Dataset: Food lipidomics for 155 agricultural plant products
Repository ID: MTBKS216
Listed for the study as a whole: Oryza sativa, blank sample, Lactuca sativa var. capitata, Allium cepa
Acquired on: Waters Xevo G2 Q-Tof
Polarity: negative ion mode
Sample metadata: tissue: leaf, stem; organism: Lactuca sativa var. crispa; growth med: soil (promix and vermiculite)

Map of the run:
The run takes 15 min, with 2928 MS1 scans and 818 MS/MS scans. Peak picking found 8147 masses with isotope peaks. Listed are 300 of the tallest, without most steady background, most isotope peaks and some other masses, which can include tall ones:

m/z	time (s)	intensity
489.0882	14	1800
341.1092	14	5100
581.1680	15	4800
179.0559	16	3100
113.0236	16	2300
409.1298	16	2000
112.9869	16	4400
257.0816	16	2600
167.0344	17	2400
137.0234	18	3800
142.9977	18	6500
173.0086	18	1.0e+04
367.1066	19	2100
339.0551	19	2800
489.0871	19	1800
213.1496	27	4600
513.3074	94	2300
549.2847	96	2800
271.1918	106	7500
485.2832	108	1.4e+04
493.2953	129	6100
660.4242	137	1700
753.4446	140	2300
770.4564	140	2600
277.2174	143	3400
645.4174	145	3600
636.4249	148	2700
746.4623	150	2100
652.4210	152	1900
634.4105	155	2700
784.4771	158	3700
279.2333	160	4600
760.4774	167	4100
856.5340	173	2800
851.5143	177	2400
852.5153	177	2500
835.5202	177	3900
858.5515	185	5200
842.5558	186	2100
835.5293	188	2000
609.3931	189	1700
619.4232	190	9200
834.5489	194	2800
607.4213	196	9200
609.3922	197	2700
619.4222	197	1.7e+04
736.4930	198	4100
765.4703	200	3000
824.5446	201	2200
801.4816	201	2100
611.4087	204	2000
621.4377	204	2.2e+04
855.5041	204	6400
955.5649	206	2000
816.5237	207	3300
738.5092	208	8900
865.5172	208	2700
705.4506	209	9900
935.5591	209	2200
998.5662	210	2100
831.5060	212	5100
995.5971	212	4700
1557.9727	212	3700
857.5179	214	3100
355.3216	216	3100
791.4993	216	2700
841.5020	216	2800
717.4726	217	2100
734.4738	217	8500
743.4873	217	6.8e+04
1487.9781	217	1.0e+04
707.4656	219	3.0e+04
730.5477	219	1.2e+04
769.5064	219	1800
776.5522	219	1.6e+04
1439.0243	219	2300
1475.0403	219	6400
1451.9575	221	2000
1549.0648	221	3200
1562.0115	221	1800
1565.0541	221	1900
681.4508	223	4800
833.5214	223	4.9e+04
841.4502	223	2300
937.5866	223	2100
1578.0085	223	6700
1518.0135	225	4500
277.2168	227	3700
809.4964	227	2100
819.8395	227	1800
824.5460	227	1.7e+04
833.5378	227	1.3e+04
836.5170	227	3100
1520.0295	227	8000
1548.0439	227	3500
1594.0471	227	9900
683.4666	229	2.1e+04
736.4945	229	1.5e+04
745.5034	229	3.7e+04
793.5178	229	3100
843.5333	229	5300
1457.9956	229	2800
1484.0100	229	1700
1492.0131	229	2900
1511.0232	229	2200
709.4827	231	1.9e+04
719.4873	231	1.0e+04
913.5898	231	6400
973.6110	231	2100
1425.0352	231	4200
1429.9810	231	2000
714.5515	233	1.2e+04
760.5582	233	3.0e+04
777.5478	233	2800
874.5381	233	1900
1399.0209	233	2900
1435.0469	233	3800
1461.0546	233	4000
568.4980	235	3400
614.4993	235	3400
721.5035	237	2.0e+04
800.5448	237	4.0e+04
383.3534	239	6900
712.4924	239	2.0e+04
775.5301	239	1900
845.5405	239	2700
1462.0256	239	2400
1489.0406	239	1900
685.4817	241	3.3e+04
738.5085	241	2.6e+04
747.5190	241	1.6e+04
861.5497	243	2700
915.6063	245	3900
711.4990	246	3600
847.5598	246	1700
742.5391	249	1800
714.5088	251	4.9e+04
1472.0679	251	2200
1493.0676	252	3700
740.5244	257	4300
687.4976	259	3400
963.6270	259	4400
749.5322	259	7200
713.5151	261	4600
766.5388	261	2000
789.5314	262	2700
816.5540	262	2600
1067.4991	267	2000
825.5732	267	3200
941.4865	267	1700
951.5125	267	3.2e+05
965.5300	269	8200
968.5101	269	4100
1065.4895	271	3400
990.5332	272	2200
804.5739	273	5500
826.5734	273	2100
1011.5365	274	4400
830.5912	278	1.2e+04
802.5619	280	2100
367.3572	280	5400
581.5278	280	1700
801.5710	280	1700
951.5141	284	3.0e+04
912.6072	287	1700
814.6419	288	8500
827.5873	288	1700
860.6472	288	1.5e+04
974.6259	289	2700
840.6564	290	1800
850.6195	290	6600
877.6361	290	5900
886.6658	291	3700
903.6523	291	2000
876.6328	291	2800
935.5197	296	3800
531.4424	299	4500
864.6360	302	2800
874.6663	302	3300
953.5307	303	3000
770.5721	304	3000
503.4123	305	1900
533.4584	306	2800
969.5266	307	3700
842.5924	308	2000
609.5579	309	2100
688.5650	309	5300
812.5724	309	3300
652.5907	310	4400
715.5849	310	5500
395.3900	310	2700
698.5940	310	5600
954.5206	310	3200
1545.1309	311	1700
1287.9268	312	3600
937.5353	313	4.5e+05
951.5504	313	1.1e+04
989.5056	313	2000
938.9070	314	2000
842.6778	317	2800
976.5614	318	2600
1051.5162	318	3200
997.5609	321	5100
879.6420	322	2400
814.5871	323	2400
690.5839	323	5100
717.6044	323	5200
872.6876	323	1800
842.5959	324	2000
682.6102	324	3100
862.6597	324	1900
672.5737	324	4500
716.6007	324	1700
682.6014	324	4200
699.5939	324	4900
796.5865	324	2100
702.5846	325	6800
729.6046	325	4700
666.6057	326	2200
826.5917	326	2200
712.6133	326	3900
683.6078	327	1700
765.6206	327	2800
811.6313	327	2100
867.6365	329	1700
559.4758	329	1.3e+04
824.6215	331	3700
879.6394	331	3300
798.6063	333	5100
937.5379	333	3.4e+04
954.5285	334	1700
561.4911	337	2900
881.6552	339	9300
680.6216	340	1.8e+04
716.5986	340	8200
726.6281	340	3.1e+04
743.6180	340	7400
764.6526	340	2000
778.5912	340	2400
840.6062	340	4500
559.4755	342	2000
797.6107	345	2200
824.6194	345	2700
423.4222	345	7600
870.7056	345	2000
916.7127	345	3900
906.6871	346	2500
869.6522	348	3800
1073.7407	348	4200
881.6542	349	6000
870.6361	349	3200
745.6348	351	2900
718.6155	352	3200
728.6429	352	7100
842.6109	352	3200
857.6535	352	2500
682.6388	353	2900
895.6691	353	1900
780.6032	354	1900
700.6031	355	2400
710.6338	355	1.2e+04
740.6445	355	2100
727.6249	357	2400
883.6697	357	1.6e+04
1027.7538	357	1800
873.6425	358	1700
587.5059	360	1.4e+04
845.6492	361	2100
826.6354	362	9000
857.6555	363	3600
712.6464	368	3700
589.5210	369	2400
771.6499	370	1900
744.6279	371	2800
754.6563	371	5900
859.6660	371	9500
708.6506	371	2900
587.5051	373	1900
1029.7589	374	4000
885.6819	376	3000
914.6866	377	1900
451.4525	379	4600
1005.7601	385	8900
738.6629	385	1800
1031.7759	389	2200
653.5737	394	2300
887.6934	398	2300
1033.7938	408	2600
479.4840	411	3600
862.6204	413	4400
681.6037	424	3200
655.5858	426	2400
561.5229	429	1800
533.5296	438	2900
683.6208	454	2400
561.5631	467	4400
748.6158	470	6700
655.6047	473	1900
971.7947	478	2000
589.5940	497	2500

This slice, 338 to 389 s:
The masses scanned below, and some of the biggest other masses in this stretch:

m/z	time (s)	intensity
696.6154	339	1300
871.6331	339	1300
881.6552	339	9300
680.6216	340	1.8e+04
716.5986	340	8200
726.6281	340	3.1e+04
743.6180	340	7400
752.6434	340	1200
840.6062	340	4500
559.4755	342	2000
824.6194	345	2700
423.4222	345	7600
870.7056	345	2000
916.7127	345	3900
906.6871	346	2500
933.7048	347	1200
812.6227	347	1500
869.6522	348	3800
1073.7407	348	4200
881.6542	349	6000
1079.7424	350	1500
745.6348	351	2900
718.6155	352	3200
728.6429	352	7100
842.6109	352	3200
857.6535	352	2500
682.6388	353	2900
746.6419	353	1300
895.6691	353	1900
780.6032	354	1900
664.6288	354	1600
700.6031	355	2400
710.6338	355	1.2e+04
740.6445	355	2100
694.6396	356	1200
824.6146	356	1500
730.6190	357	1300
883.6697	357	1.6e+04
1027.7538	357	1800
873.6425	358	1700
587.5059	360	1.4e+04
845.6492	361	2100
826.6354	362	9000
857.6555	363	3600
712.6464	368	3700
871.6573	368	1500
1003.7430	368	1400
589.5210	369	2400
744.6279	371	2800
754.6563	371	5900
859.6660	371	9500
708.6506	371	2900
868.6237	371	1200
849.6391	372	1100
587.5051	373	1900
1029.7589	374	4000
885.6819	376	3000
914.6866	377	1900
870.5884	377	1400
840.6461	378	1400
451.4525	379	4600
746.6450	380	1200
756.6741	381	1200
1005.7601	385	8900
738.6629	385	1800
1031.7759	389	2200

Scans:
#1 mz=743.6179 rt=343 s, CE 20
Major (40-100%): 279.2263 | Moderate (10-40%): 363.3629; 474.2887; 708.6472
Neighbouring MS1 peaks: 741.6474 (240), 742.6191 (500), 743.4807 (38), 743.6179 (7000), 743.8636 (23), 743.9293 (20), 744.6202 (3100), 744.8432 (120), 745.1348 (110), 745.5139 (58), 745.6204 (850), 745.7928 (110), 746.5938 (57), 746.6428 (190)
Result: Ion formula probably C47H83O6-. A better scan would help confirm this. Some main peaks are unassigned, so the spectrum may be mixed.

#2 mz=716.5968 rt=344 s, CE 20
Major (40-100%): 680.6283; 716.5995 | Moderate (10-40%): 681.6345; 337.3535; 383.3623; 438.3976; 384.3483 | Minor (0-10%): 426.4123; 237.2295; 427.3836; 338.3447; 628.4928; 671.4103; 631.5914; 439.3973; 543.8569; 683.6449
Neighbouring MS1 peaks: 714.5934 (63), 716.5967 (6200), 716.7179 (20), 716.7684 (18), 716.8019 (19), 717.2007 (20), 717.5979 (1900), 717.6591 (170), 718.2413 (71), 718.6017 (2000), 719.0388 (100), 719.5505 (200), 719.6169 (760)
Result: Ion formula C42H83ClNO5-; adduct and structure open. Another ion of the same compound would help confirm this. Some main peaks are unassigned, so the spectrum may be mixed.

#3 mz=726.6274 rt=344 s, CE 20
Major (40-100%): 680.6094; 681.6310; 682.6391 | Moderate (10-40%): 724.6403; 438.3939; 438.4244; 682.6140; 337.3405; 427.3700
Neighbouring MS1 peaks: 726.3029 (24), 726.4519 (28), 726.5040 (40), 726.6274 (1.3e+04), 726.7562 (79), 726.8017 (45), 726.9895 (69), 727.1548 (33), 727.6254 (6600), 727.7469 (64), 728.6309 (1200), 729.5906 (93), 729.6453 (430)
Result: Elutes with scan 2, and the two masses fit one molecule, C42H83NO5, as [M+Cl]- there and [M+HCOO]- here. That would make the ion C43H84NO7-.

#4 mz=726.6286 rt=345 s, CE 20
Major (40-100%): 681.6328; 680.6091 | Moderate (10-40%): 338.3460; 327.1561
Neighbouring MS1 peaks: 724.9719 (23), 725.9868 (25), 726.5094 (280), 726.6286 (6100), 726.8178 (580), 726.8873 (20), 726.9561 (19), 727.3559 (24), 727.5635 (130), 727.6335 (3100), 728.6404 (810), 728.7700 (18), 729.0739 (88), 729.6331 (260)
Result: Comes out with scan 2, and together they fit one molecule, C42H83NO5, as [M+Cl]- there and [M+HCOO]- here. The ion is then C43H84NO7-.

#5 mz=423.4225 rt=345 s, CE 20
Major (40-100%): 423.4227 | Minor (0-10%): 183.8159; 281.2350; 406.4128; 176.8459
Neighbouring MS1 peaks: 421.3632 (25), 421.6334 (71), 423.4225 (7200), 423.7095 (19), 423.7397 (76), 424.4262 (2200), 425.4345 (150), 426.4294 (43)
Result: Ion formula probably C28H55O2-.

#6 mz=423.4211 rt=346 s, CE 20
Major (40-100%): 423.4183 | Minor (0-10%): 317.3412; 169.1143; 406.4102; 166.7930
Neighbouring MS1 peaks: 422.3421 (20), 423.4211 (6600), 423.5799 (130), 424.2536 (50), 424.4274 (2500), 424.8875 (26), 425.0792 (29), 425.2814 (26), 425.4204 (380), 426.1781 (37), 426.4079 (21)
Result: Ion formula probably C28H55O2-.

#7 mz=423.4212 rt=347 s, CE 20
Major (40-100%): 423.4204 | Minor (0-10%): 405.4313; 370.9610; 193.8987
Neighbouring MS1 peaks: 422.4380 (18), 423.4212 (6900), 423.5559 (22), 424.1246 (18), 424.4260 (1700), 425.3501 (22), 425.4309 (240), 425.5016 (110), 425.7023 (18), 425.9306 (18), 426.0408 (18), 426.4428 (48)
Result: Ion formula probably C28H55O2-.

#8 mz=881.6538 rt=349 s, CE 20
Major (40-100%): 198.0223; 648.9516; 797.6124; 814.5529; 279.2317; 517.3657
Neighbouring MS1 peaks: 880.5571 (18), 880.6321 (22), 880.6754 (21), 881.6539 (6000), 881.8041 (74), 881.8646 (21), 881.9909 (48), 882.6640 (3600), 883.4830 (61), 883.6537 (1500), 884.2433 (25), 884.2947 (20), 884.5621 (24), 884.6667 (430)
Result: Ion formula probably C54H89O9-. A better scan would help confirm this.

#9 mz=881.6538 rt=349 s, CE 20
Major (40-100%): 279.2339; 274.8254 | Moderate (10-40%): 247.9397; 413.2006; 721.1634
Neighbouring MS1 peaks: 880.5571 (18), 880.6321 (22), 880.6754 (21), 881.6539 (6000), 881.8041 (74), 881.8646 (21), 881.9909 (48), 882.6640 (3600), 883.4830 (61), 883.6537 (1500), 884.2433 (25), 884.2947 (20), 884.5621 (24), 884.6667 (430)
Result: [M+HCOO]- of C53H88O7; probably CCCCCC=CCC=CCCCCCCCC(=O)OCC1OC(OC2CCC3(C)C(=CCC4C3CCC3(C)C(C(C)C=CC(CC)C(C)C)CCC43)C2)C(O)C(O)C1O or a near isomer.

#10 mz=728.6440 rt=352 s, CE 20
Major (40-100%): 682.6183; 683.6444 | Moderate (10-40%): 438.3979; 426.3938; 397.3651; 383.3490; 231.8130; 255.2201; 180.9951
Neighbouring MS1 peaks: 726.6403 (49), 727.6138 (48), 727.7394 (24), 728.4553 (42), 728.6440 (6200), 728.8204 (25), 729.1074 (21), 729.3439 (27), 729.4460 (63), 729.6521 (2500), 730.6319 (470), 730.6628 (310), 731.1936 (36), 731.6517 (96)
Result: Ion formula probably C43H86NO7-. Class: Sphingolipids.
Assigned peaks:
  438.3979 = C27H52NO3-
  426.3938 = C26H52NO3-
  397.3651 = C25H49O3-

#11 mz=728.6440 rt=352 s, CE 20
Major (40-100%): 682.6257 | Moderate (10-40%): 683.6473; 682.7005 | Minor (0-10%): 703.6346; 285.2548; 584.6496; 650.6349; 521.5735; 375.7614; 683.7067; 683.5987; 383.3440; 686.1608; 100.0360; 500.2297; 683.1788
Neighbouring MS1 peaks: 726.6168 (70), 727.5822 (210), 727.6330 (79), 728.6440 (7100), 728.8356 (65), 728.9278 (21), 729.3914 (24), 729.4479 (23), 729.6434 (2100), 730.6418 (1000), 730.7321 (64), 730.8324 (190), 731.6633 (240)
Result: Ion formula probably C43H86NO7-. Some main peaks are unassigned, so the spectrum may be mixed.

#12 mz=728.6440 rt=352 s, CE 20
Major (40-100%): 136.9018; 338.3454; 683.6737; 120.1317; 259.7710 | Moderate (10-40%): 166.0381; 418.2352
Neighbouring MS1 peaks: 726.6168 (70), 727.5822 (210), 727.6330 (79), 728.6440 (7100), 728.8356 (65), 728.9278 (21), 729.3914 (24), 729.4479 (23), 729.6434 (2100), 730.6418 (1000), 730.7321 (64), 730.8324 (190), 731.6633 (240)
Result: Ion formula C43H86NO7-; adduct and structure open. A better scan would help confirm this. Some main peaks are unassigned, so the spectrum may be mixed.

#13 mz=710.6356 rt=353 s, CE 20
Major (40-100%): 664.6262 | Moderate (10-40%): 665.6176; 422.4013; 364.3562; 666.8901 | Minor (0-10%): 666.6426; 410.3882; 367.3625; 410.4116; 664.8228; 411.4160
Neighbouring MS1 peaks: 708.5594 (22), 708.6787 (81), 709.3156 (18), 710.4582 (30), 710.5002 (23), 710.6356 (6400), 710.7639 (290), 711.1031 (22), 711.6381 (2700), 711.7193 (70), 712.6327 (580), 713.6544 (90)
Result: Likely the lipid Cer 41:1;O3 (C41H81NO4, [M+CH3COO]-).
Assigned peaks:
  666.6426 = C42H84NO4-
  664.6262 = C42H82NO4-
  422.4013 = C27H52NO2-
  364.3562 = C24H46NO-

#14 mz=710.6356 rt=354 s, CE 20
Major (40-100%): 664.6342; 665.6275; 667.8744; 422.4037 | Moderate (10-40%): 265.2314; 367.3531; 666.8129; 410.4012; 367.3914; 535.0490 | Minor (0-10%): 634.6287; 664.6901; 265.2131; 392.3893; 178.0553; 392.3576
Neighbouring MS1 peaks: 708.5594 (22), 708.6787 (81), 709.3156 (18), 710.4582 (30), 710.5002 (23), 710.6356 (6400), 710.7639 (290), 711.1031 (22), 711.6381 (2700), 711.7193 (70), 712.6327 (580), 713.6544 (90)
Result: Ion formula probably C43H84NO6-.

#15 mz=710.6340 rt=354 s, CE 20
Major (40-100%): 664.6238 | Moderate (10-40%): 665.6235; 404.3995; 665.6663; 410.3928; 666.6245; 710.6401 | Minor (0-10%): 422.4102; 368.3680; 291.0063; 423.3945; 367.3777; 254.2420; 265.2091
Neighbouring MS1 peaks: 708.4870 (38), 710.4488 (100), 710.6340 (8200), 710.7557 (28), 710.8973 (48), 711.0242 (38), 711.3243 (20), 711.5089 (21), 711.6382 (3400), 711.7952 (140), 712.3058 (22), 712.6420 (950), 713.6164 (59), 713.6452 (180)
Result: Ion formula probably C43H84NO6-.
Assigned peaks:
  664.6238 = C42H82NO4-

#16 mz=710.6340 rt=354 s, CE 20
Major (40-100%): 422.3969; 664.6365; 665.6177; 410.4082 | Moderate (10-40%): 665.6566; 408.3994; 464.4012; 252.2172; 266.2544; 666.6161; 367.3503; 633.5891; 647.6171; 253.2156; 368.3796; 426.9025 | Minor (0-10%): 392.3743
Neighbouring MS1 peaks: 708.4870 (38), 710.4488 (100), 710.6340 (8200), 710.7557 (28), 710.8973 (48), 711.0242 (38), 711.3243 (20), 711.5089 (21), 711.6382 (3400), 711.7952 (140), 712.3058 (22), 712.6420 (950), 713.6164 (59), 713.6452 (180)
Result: Ion formula C43H84NO6-; adduct and structure open. A better scan would help confirm this.

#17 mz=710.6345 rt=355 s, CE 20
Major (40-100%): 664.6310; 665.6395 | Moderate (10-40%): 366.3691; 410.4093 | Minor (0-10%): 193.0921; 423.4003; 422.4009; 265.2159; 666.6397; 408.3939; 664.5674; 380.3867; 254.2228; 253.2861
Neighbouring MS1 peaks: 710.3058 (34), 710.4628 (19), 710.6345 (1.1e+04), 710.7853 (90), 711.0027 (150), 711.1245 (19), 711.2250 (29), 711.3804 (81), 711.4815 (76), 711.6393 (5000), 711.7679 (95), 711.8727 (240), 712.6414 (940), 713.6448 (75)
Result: Ion formula probably C43H84NO6-.

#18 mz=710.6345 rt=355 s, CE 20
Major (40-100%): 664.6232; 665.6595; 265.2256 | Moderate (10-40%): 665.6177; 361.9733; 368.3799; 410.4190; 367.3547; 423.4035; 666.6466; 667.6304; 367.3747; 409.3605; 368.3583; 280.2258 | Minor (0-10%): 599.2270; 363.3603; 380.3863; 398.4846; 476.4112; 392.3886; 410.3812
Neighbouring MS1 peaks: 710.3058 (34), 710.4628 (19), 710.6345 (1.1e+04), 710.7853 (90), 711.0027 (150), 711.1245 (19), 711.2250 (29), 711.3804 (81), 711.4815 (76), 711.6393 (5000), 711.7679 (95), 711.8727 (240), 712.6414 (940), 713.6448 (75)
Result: Ion formula probably C43H84NO6-. Some main peaks are unassigned, so the spectrum may be mixed.

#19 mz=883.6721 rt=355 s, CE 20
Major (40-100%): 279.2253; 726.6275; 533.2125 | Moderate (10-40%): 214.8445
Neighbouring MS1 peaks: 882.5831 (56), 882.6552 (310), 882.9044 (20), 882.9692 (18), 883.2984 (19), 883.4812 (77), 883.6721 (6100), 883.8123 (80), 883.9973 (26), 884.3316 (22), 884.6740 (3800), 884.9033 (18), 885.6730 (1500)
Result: Ion formula probably C54H91O9-. A better scan would help confirm this.

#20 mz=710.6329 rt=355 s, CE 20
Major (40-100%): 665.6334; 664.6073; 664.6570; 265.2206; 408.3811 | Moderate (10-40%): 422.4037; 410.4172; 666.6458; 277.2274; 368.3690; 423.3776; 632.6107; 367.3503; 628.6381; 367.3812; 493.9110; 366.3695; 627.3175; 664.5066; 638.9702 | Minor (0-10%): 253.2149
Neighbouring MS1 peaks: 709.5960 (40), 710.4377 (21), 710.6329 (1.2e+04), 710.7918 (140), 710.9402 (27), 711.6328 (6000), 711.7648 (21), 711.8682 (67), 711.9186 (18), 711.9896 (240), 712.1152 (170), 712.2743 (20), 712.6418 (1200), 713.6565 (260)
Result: Ion formula C43H84NO6-; adduct and structure open.

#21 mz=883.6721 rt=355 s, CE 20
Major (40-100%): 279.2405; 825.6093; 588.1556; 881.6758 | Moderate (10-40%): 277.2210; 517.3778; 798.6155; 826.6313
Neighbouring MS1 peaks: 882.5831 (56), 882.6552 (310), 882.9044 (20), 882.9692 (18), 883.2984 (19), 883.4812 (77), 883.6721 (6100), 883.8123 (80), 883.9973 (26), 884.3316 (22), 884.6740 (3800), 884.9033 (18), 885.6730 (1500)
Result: Ion formula probably C54H91O9-. A better scan would help confirm this.

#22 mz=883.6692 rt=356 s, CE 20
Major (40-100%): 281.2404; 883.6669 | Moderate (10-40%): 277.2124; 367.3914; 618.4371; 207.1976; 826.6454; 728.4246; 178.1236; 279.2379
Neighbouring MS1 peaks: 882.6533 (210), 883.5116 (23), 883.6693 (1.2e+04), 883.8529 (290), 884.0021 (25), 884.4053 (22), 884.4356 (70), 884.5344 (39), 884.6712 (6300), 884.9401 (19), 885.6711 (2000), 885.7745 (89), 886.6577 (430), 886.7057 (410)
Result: Ion formula probably C54H91O9-. A better scan would help confirm this.

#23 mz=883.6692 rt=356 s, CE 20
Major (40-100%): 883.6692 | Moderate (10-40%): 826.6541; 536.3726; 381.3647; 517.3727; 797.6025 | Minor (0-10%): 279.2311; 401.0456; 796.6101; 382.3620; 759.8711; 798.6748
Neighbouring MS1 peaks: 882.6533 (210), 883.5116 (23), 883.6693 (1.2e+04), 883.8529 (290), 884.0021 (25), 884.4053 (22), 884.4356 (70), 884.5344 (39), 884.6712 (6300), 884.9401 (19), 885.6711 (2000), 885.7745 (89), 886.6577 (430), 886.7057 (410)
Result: Ion formula probably C54H91O9-. A better scan would help confirm this.
Assigned peaks:
  883.6692 = precursor
  797.6025 = C53H81O5-
  517.3727 = C28H53O8-
  279.2311 = C18H31O2-

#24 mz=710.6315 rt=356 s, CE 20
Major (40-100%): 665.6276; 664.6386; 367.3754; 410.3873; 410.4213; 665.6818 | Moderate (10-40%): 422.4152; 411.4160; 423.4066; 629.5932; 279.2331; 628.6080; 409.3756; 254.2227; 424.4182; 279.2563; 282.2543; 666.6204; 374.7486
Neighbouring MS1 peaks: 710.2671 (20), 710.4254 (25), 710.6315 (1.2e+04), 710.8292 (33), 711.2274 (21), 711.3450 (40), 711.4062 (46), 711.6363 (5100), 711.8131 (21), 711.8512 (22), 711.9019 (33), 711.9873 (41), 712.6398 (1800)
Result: Ion formula C43H84NO6-; adduct and structure open. A better scan would help confirm this.

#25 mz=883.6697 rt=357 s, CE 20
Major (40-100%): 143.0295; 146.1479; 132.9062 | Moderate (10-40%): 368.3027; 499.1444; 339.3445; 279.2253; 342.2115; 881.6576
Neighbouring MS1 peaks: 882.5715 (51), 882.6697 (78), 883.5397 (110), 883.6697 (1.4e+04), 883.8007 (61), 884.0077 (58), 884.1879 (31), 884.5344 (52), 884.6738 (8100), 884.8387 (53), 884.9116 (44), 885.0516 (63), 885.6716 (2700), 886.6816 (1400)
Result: Ion formula probably C54H91O9-. A better scan would help confirm this. Some main peaks are unassigned, so the spectrum may be mixed.

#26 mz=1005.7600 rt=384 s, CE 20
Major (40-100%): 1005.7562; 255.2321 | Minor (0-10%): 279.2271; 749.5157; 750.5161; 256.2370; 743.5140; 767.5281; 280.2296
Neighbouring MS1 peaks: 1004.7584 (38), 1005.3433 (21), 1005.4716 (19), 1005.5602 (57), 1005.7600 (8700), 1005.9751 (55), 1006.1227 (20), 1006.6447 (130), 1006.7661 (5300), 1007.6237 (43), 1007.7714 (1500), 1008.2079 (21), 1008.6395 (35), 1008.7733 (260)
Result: Ion formula probably C59H105O12-.
Assigned peaks:
  1005.7562 = precursor
  767.5281 = C43H75O11-
  749.5157 = C43H73O10-
  255.2321 = C16H31O2-

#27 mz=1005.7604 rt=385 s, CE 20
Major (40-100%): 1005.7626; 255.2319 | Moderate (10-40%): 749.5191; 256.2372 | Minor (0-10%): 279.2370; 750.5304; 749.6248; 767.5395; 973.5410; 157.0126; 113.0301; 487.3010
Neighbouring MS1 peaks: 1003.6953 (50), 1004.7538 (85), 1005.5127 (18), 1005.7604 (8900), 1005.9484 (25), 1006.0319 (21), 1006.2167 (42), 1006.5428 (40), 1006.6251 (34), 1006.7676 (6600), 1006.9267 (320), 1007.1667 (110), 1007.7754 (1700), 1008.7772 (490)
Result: Ion formula probably C59H105O12-.
Assigned peaks:
  1005.7626 = precursor
  749.6248 = C46H85O7-
  749.5191 = C43H73O10-
  487.3010 = C36H39O-
  255.2319 = C16H31O2-

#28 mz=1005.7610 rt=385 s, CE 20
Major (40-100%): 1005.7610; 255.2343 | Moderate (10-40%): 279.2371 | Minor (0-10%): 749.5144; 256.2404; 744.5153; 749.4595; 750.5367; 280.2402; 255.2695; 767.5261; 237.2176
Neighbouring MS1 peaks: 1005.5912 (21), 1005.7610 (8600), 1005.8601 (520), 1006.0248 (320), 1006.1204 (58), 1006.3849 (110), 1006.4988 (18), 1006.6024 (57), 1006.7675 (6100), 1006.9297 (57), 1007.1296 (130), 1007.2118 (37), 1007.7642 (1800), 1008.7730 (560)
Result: Ion formula probably C59H105O12-.
Assigned peaks:
  1005.7610 = precursor
  767.5261 = C43H75O11-
  749.5144 = C43H73O10-
  255.2695 = C17H35O-
  255.2343 = C16H31O2-

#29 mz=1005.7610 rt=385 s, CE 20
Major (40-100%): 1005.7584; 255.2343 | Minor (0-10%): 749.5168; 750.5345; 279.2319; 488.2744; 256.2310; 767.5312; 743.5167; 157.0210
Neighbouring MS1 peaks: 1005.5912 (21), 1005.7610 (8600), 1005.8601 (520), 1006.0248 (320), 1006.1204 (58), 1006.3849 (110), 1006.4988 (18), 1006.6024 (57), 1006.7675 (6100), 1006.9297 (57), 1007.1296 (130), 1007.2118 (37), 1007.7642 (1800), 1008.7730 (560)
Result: Ion formula probably C59H105O12-.
Assigned peaks:
  1005.7584 = precursor
  767.5312 = C43H75O11-
  749.5168 = C43H73O10-
  279.2319 = C18H31O2-
  255.2343 = C16H31O2-

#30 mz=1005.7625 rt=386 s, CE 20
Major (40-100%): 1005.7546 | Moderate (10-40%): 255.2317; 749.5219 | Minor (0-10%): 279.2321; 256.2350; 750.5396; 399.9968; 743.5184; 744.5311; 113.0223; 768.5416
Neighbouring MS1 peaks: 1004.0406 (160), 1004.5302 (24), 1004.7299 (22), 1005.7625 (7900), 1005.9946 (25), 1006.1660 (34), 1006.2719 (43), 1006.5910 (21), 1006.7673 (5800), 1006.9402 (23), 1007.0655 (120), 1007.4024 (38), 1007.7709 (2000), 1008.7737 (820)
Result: Ion formula probably C59H105O12-.
Assigned peaks:
  1005.7546 = precursor
  749.5219 = C43H73O10-
  279.2321 = C18H31O2-
  255.2317 = C16H31O2-

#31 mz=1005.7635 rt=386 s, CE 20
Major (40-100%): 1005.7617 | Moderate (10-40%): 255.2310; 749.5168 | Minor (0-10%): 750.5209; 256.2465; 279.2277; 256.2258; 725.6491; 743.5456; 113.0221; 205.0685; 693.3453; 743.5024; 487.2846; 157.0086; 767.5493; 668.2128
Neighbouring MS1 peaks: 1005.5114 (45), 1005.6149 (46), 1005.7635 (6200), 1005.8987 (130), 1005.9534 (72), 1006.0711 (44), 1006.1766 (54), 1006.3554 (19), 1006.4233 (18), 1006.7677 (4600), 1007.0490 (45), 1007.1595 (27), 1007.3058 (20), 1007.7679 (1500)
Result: Ion formula probably C59H105O12-.
Structure candidates for C59H106O12 [M-H]-, most likely first:
  CCCCCC=CCC=CCCCCCCCCCC(=O)OC1C(OCC(COC(=O)CCCCCCCCCCCCCCC)OC(=O)CCCCCCCCCCCCC)OC(C(=O)O)C(O)C1O (5%)
  CCCCCC=CCC=CCCCCCCCCCCCC(=O)OC1C(OCC(COC(=O)CCCCCCCCCCCCCCC)OC(=O)CCCCCCCCCCC)OC(C(=O)O)C(O)C1O (4%)
  CCCCC=CCCCCCCCC(=O)OC(COC(=O)CCCCCCCCCCCCCCC)COC1OC(C(=O)O)C(O)C(O)C1OC(=O)CCCCCCCCCC=CCCCCCCCC (4%)
  CCCCCC=CCC=CCCCCCCCCCC(=O)OCC(COC1OC(C(=O)O)C(O)C(O)C1OC(=O)CCCCCCCCCCCCCCC)OC(=O)CCCCCCCCCCCCC (3%)
  other (84%)
Assigned peaks:
  1005.7617 = precursor
  749.5168 = C43H73O10-
  743.5456 = C45H75O8-
  725.6491 = C48H85O4-
  487.2846 = C32H39O4-
  255.2310 = C16H31O2-

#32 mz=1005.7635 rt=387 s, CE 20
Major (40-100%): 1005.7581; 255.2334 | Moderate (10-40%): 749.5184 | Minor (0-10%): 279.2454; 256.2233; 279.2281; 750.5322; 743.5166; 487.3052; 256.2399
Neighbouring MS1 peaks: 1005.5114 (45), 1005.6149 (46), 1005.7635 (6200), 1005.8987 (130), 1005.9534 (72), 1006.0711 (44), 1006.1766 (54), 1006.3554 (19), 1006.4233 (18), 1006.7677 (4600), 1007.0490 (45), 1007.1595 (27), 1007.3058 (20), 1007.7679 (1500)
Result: Ion formula probably C59H105O12-.
Assigned peaks:
  1005.7581 = precursor
  749.5184 = C43H73O10-
  487.3052 = C29H43O6-
  255.2334 = C16H31O2-

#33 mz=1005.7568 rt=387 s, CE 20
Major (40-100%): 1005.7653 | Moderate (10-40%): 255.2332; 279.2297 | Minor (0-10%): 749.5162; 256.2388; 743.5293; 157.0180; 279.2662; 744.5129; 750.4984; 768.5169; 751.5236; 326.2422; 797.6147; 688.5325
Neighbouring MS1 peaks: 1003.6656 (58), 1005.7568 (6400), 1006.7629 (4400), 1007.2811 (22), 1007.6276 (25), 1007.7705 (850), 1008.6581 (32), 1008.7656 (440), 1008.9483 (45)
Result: Ion formula probably C59H105O12-.
Assigned peaks:
  1005.7653 = precursor
  797.6147 = C46H85O10-
  749.5162 = C43H73O10-
  743.5293 = C41H75O11-
  255.2332 = C16H31O2-

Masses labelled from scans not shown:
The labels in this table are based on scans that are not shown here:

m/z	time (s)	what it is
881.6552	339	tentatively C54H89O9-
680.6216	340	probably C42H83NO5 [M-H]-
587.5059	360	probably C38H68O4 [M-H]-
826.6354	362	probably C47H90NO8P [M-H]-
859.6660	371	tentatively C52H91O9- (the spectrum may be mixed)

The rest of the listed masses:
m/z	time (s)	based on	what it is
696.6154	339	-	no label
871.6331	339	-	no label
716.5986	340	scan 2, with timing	probably [M+Cl]- of the molecule that gives 680.6216 (C42H83NO5)
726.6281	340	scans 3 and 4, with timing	probably [M+HCOO]- of the molecule that gives 680.6216 (C42H83NO5)
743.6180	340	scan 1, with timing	tentatively C47H83O6- (the spectrum may be mixed), though it may just be [M+NO3]- of the molecule that gives 680.6216 (C42H83NO5)
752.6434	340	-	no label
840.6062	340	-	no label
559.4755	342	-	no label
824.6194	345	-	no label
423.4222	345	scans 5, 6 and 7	tentatively C28H55O2-
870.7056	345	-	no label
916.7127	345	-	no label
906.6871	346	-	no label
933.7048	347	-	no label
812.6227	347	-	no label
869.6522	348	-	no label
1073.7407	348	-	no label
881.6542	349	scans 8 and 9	likely CCCCCC=CCC=CCCCCCCCC(=O)OCC1OC(OC2CCC3(C)C(=CCC4C3CCC3(C)C(C(C)C=CC(CC)C(C)C)CCC43)C2)C(O)C(O)C1O or an isomer, C53H88O7 [M+HCOO]-
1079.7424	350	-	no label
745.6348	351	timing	probably [M+NO3]- of the molecule that gives 728.6429 (tentatively C42H85NO5)
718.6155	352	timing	probably [M+Cl]- of the molecule that gives 728.6429 (tentatively C42H85NO5)
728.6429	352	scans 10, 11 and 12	tentatively C43H86NO7-, which with 682.6388, 718.6155 and 745.6348 fits [M+HCOO]- of C42H85NO5
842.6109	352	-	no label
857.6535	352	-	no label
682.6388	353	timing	probably [M-H]- of the molecule that gives 728.6429 (tentatively C42H85NO5)
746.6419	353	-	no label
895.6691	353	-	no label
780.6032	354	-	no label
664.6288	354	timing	probably an in-source fragment of the molecule that gives 710.6338 (likely Cer 41:1;O3)
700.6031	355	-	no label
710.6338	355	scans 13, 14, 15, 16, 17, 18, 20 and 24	likely Cer 41:1;O3, C41H81NO4 [M+CH3COO]-
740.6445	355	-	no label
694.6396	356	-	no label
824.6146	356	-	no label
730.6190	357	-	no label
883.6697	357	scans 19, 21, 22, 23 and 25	tentatively C54H91O9-
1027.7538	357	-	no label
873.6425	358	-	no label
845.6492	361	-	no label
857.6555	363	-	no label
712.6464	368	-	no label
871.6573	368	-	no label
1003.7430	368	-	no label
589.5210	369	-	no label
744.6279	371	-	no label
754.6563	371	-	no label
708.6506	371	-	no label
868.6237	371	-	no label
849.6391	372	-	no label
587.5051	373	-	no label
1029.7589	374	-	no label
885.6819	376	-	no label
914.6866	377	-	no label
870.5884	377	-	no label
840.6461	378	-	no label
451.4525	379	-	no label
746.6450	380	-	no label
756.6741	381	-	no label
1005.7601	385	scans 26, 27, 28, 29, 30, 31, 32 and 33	tentatively C59H105O12-
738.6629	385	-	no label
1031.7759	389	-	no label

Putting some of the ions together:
- At 340 s, 3 masses probably come from one molecule, C42H83NO5: 680.6216 [M-H]-, 726.6281 [M+HCOO]- and 716.5986 [M+Cl]-.
- At 352 s, 4 masses probably come from one molecule, C42H85NO5: 728.6429 [M+HCOO]-, 682.6388 [M-H]-, 718.6155 [M+Cl]- and 745.6348 [M+NO3]-.
- At 355 s, 2 masses probably come from one molecule, likely Cer 41:1;O3 (C41H81NO4): 710.6338 [M+CH3COO]- and 664.6288 fragment.